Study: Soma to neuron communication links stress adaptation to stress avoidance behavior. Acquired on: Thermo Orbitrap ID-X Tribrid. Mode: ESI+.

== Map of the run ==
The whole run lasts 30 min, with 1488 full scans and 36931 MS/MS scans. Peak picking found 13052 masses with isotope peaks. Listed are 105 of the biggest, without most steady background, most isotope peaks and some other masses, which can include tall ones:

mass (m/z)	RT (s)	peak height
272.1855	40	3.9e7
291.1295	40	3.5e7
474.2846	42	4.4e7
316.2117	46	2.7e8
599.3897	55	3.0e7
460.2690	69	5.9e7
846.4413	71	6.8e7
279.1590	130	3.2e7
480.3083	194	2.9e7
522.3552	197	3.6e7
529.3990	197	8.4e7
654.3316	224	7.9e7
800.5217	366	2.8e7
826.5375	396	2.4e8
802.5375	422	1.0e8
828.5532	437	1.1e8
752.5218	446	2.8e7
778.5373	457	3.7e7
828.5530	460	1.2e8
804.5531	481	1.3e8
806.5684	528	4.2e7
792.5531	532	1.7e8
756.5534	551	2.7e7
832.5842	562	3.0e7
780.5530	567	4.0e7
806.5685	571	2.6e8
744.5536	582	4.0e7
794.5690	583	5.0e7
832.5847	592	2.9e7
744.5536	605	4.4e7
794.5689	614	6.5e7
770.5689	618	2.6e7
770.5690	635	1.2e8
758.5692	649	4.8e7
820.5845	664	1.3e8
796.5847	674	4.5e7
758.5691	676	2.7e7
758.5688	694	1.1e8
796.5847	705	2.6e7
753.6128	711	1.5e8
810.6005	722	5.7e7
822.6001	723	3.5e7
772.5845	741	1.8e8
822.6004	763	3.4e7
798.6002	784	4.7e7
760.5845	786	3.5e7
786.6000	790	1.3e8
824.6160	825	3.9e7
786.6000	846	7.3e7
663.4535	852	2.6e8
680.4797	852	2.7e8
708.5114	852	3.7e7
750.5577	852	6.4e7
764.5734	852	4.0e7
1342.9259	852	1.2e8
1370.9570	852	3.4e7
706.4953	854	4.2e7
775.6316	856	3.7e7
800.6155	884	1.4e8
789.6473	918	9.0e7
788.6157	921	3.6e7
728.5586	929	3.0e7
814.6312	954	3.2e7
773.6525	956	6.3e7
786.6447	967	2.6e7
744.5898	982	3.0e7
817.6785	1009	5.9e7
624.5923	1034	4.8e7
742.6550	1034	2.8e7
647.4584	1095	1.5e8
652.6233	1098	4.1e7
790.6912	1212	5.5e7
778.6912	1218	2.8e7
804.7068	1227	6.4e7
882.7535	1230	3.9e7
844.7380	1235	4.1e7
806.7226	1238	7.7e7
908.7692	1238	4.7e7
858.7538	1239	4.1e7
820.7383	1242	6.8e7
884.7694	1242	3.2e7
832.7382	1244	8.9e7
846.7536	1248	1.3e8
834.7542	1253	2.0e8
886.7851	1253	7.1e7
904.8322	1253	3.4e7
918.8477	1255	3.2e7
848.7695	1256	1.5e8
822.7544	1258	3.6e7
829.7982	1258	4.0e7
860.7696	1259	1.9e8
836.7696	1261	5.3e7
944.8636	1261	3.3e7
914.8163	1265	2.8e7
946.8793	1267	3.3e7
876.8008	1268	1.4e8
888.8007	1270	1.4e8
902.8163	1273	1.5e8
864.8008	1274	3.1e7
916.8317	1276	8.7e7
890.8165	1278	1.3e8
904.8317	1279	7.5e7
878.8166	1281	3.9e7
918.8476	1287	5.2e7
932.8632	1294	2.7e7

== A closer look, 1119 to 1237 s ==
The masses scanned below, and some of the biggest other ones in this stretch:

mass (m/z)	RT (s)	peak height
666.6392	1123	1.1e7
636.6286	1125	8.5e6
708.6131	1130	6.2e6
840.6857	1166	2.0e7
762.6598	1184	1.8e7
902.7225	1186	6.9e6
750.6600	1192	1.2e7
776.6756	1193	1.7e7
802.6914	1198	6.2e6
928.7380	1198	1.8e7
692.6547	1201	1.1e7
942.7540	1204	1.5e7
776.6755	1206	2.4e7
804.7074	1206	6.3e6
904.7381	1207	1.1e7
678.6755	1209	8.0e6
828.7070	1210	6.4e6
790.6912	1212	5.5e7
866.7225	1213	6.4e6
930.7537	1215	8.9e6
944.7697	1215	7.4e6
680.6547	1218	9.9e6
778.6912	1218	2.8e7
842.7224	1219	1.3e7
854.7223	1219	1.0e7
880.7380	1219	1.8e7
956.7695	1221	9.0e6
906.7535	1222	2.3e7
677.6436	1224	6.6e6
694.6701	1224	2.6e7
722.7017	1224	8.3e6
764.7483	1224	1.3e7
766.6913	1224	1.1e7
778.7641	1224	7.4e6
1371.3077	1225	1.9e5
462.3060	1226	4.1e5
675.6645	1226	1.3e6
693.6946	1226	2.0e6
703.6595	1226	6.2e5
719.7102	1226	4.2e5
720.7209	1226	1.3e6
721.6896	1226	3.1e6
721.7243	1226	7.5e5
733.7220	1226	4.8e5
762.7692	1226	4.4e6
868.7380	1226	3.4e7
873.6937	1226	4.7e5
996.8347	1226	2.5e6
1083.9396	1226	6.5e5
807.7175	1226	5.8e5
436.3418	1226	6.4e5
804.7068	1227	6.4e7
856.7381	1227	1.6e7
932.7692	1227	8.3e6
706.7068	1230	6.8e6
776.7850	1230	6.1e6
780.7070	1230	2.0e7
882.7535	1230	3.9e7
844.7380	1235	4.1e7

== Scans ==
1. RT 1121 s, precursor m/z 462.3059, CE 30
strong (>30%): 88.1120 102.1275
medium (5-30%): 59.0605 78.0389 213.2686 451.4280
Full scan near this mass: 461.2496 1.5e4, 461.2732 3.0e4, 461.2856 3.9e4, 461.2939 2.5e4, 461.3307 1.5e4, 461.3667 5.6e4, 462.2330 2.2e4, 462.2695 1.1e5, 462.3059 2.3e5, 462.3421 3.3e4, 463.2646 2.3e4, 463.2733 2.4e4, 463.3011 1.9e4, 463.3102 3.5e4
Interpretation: By mass alone: 102.1275 C6H16N+, 88.1120 C5H14N+, 59.0605 C2H7N2+.

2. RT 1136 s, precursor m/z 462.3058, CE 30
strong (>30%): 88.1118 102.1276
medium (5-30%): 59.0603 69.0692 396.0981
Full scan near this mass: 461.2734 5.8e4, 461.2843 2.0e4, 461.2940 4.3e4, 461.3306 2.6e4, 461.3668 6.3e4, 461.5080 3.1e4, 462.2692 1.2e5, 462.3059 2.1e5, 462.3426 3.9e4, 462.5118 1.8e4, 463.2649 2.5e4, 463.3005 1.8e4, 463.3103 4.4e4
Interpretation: By mass alone: 102.1276 C6H16N+, 88.1118 C5H14N+, 59.0603 C2H7N2+. The spectrum may be mixed.

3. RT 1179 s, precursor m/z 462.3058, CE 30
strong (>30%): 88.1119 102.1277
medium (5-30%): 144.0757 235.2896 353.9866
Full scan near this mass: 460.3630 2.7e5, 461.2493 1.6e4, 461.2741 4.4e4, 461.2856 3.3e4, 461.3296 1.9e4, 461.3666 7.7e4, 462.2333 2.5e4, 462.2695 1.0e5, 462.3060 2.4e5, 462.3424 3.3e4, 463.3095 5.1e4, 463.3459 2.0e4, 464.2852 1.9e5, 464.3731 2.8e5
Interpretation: By mass alone: 102.1277 C6H16N+, 88.1119 C5H14N+. Candidate ion formulas, none certain: C23H44NO8+, score 0.60.

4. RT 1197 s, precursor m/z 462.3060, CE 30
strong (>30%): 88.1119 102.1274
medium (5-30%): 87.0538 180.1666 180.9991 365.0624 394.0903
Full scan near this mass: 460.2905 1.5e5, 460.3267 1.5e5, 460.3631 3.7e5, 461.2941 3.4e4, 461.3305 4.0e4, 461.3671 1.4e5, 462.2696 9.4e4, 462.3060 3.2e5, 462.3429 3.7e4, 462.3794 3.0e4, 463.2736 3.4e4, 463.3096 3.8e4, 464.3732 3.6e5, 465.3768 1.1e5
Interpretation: By mass alone: 102.1274 C6H16N+, 88.1119 C5H14N+. Candidate ion formulas, none certain: C23H44NO8+, score 0.39.

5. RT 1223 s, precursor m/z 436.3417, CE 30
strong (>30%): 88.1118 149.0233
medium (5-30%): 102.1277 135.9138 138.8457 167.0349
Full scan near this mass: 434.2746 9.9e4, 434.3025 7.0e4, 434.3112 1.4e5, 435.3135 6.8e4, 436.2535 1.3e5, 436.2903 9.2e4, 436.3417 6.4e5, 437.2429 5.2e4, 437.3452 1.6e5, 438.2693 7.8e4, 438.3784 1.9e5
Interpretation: Tentative composition C26H46NO4+. (p = 0.72).
Assigned peaks:
  149.0233 C8H5O3+

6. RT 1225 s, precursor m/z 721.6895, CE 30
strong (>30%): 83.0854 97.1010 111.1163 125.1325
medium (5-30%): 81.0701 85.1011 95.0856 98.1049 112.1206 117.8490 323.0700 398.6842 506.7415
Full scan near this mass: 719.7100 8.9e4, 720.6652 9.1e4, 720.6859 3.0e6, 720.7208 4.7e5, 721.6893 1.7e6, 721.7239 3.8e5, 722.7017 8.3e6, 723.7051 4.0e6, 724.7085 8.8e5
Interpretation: Composition C46H90NO4+; not identified further. What was isolated is the M+1 isotope of that ion. (p = 0.93)

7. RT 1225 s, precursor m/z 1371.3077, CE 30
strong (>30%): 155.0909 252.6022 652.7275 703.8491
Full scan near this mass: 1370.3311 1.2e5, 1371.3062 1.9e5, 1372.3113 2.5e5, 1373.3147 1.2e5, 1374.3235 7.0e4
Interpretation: Tentative composition C88H172NO8+. Another ion of the same compound would help confirm this. Some main peaks are unassigned, so the spectrum may be mixed.

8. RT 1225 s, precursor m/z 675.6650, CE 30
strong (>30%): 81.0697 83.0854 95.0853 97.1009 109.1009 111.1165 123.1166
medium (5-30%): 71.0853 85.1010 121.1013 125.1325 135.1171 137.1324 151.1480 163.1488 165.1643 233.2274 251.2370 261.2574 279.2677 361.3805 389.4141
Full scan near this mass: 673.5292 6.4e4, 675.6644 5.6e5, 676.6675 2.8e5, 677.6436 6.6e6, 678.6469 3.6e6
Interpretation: Candidate ion formulas, none certain: C45H87O3+, score 0.89. If right, neutral C45H86O3, [M+H]+. Assuming C45H87O3+: assigned product ions: 389.4141 C28H53+, 279.2677 C19H35O+, 261.2574 C19H33+, 251.2370 C17H31O+, 165.1643 C12H21+, 163.1488 C12H19+, 151.1480 C11H19+, 137.1324 C10H17+, 135.1171 C10H15+, 125.1325 C9H17+, 123.1166 C9H15+, 121.1013 C9H13+, 111.1165 C8H15+, 109.1009 C8H13+, 97.1009 C7H13+, 95.0853 C7H11+, 85.1010 C6H13+, 83.0854 C6H11+, 81.0697 C6H9+, 71.0853 C5H11+.

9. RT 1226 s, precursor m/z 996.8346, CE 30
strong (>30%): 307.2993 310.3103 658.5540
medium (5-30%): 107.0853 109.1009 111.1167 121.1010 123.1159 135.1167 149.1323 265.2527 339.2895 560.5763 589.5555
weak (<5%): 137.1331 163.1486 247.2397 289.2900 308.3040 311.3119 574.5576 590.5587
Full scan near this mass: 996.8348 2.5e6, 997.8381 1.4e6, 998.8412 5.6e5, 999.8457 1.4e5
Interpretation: [M+H]+ of C59H114NO8P; a weak lead is CCCCCCC=CCCCCCCCC(=O)OC(COCCCCCCCCCCC=CCCCCCCCC)COP(=O)(O)OCCNC(=O)CCCCCCCCCCCCCCCCC or something close to it. (p = 0.51). Likely class: Glycerophospholipids.
Assigned peaks:
  658.5540 C38H77NO5P+
  589.5555 C39H73O3+
  560.5763 C38H74NO+
  339.2895 C21H39O3+
  310.3103 C20H40NO+
  307.2993 C21H39O+
  265.2527 C18H33O+
  149.1323 C11H17+
  135.1167 C10H15+
  123.1159 C9H15+
  121.1010 C9H13+
  111.1167 C8H15+
  109.1009 C8H13+
  107.0853 C8H11+

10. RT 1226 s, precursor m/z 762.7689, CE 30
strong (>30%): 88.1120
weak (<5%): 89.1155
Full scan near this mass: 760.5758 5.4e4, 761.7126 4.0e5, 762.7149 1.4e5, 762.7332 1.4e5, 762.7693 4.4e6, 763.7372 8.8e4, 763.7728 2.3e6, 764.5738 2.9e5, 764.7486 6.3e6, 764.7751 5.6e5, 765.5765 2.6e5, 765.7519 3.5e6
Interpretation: Tentative composition C50H100NO3+. (p = 0.66).
Assigned peaks:
  88.1120 C5H14N+

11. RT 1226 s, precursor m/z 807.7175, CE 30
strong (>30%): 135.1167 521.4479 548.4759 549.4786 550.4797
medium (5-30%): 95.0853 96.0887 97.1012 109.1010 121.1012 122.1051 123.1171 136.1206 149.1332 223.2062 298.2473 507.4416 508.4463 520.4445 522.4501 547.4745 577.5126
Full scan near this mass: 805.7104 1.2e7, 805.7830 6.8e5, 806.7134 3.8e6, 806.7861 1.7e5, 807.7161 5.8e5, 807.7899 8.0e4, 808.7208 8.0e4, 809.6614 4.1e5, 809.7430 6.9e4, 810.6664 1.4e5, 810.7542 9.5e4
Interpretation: Tentative composition C49H95N2O6+. Another ion of the same compound would help confirm this. (p = 0.80).
Assigned peaks:
  577.5126 C32H69N2O6+
  522.4501 C32H60NO4+
  223.2062 C15H27O+
  149.1332 C11H17+
  135.1167 C10H15+
  123.1171 C9H15+
  121.1012 C9H13+
  109.1010 C8H13+
  97.1012 C7H13+
  95.0853 C7H11+

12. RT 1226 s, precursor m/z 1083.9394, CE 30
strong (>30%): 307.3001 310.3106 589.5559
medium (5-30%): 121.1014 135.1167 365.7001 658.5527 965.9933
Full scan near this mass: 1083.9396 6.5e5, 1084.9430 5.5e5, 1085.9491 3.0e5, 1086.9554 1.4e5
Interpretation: By mass alone: 135.1167 C10H15+, 121.1014 C9H13+.

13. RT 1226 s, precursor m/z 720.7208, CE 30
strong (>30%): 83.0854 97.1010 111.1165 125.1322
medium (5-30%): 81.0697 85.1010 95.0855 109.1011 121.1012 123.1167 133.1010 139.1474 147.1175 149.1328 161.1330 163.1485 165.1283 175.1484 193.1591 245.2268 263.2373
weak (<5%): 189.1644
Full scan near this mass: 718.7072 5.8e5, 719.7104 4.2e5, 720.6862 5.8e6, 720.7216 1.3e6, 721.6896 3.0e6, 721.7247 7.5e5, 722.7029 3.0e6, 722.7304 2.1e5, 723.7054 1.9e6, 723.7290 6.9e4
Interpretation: Likely the lipid Cer 47:0;O3 (C47H95NO4, [M+H-H2O]+). This scan alone may not settle the call. (p = 0.71) The spectrum may be mixed.
Assigned peaks:
  263.2373 C18H31O+
  245.2268 C18H29+
  193.1591 C13H21O+
  175.1484 C13H19+
  163.1485 C12H19+
  161.1330 C12H17+
  149.1328 C11H17+
  147.1175 C11H15+
  139.1474 C10H19+
  133.1010 C10H13+
  125.1322 C9H17+
  123.1167 C9H15+
  121.1012 C9H13+
  111.1165 C8H15+
  109.1011 C8H13+
  97.1010 C7H13+
  95.0855 C7H11+
  85.1010 C6H13+
  83.0854 C6H11+
  81.0697 C6H9+

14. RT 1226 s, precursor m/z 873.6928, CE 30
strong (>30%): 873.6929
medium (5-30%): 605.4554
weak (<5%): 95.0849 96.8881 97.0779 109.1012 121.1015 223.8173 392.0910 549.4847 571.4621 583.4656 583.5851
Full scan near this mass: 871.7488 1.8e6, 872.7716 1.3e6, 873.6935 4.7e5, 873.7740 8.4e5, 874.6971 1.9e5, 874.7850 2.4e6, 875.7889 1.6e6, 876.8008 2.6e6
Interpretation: Tentative composition C55H94NaO6+. The spectrum may be mixed.
Assigned peaks:
  873.6929 C55H94NaO6+ precursor
  605.4554 C40H61O4+
  549.4847 C33H66NaO4+
  121.1015 C9H13+
  109.1012 C8H13+
  95.0849 C7H11+

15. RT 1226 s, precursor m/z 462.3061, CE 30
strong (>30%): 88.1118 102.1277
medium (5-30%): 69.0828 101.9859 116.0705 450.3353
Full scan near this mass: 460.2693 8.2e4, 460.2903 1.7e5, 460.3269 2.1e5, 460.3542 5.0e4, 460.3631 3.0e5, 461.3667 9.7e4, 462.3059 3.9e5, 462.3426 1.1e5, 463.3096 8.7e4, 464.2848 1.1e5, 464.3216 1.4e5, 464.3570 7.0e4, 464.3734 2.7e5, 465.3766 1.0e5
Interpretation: By mass alone: 116.0705 C5H10NO2+, 102.1277 C6H16N+, 88.1118 C5H14N+. Candidate ion formulas, none certain: C23H44NO8+, score 0.78.

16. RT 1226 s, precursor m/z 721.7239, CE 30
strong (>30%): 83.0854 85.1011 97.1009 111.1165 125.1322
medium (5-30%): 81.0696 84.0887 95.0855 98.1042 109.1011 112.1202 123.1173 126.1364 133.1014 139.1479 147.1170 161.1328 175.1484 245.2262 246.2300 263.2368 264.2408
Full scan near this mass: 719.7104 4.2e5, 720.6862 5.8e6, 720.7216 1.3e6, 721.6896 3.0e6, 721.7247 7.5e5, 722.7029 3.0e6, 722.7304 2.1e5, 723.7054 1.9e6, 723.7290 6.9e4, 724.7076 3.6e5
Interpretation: Tentatively the lipid Cer 47:0;O3 (C47H95NO4, [M+H-H2O]+). What was isolated is the M+1 isotope of that ion. (p = 0.57) The spectrum may be mixed.

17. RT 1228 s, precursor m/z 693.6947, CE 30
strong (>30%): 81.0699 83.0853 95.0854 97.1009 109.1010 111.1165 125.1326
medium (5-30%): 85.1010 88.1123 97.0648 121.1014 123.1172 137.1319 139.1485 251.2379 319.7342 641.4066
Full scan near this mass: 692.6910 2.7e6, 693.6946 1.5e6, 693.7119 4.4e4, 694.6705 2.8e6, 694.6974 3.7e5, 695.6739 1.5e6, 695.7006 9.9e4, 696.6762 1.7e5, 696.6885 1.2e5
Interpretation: Tentative composition C45H90NO3+. What was isolated is the M+1 isotope of that ion. (p = 0.81)

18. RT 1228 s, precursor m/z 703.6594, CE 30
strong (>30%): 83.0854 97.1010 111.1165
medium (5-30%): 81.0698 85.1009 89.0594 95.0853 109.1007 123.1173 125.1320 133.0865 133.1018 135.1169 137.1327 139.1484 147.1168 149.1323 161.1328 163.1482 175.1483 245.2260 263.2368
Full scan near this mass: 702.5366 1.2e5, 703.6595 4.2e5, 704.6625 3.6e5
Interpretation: Tentative composition C46H87O4+.
Assigned peaks:
  263.2368 C18H31O+
  245.2260 C18H29+
  175.1483 C13H19+
  163.1482 C12H19+
  161.1328 C12H17+
  149.1323 C11H17+
  147.1168 C11H15+
  139.1484 C10H19+
  137.1327 C10H17+
  135.1169 C10H15+
  133.1018 C10H13+
  125.1320 C9H17+
  123.1173 C9H15+
  111.1165 C8H15+
  109.1007 C8H13+
  97.1010 C7H13+
  95.0853 C7H11+
  85.1009 C6H13+
  83.0854 C6H11+
  81.0698 C6H9+

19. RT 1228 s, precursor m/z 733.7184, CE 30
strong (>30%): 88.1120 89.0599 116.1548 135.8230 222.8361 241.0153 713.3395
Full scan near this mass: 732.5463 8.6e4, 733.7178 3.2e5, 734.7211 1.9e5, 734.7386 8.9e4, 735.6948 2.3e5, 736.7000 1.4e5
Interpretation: Tentative composition C47H93N2O3+. Another ion of the same compound would help confirm this. Some main peaks are unassigned, so the spectrum may be mixed.

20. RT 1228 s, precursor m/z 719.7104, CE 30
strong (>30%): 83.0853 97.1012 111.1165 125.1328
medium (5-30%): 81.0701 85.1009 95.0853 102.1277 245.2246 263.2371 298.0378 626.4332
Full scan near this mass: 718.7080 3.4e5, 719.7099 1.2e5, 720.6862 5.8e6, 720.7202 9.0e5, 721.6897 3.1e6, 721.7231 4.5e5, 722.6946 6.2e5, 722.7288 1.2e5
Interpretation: By mass alone: 111.1165 C8H15+, 102.1277 C6H16N+, 97.1012 C7H13+, 95.0853 C7H11+, 85.1009 C6H13+, 83.0853 C6H11+, 81.0701 C6H9+.

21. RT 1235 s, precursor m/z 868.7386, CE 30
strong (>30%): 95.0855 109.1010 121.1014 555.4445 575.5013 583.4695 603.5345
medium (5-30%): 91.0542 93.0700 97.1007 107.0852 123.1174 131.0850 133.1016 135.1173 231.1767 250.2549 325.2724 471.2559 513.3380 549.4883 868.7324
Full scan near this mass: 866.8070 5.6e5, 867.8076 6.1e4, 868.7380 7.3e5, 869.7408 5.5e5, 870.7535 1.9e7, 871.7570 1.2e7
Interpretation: Tentative composition C55H98NO6+.
Assigned peaks:
  868.7324 C55H98NO6+ precursor
  603.5345 C39H71O4+
  583.4695 C38H63O4+
  575.5013 C37H67O4+
  549.4883 C35H65O4+
  325.2724 C20H37O3+
  135.1173 C10H15+
  133.1016 C10H13+
  131.0850 C10H11+
  123.1174 C9H15+
  121.1014 C9H13+
  109.1010 C8H13+
  107.0852 C8H11+
  97.1007 C7H13+
  95.0855 C7H11+
  93.0700 C7H9+
  91.0542 C7H7+

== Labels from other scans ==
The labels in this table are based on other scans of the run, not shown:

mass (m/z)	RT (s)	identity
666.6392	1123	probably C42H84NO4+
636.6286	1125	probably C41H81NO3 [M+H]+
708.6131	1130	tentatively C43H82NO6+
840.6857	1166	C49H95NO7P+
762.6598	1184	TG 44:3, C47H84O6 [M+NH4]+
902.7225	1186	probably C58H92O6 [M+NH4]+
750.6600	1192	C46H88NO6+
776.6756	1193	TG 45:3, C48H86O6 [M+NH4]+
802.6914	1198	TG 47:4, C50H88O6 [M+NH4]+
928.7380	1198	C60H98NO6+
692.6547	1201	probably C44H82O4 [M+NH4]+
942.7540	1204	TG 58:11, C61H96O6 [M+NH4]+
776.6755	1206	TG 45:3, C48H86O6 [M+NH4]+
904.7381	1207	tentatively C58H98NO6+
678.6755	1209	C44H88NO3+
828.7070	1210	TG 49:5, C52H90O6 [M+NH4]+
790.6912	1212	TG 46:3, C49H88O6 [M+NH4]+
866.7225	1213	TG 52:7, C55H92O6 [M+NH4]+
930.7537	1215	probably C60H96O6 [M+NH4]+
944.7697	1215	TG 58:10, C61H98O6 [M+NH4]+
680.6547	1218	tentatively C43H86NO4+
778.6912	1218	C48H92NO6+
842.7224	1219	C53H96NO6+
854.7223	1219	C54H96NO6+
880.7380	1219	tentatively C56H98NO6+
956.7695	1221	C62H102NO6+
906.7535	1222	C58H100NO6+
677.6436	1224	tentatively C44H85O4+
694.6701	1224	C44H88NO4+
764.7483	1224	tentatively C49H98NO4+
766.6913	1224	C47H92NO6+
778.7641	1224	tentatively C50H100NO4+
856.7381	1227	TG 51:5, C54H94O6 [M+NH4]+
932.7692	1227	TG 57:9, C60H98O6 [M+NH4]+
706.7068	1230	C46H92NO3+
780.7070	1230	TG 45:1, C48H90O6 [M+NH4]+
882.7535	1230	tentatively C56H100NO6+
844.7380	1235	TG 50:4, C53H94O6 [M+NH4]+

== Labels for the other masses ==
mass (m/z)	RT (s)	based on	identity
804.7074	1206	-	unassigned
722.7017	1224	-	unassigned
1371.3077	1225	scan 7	tentatively C88H172NO8+ (the spectrum may be mixed)
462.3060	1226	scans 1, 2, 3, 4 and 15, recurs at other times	unassigned (perhaps background, or a peak's tail)
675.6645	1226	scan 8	unassigned
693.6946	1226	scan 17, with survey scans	probably an isotope peak of 692.6909
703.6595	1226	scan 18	tentatively C46H87O4+
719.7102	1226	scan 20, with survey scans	probably an isotope peak of 718.7073
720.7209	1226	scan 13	likely Cer 47:0;O3, C47H95NO4 [M+H-H2O]+ (the spectrum may be mixed)
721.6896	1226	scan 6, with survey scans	probably an isotope peak of 720.6861
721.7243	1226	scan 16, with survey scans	probably an isotope peak of 720.7209
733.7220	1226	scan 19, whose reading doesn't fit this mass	unassigned
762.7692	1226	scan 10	tentatively C50H100NO3+
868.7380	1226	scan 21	tentatively C55H98NO6+
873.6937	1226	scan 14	tentatively C55H94NaO6+ (the spectrum may be mixed)
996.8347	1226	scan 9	tentatively CCCCCCC=CCCCCCCCC(=O)OC(COCCCCCCCCCCC=CCCCCCCCC)COP(=O)(O)OCCNC(=O)CCCCCCCCCCCCCCCCC or an isomer, C59H114NO8P [M+H]+
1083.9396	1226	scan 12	unassigned
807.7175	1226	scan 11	tentatively C49H95N2O6+
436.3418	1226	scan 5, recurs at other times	tentatively C26H46NO4+ (perhaps background, or a peak's tail)
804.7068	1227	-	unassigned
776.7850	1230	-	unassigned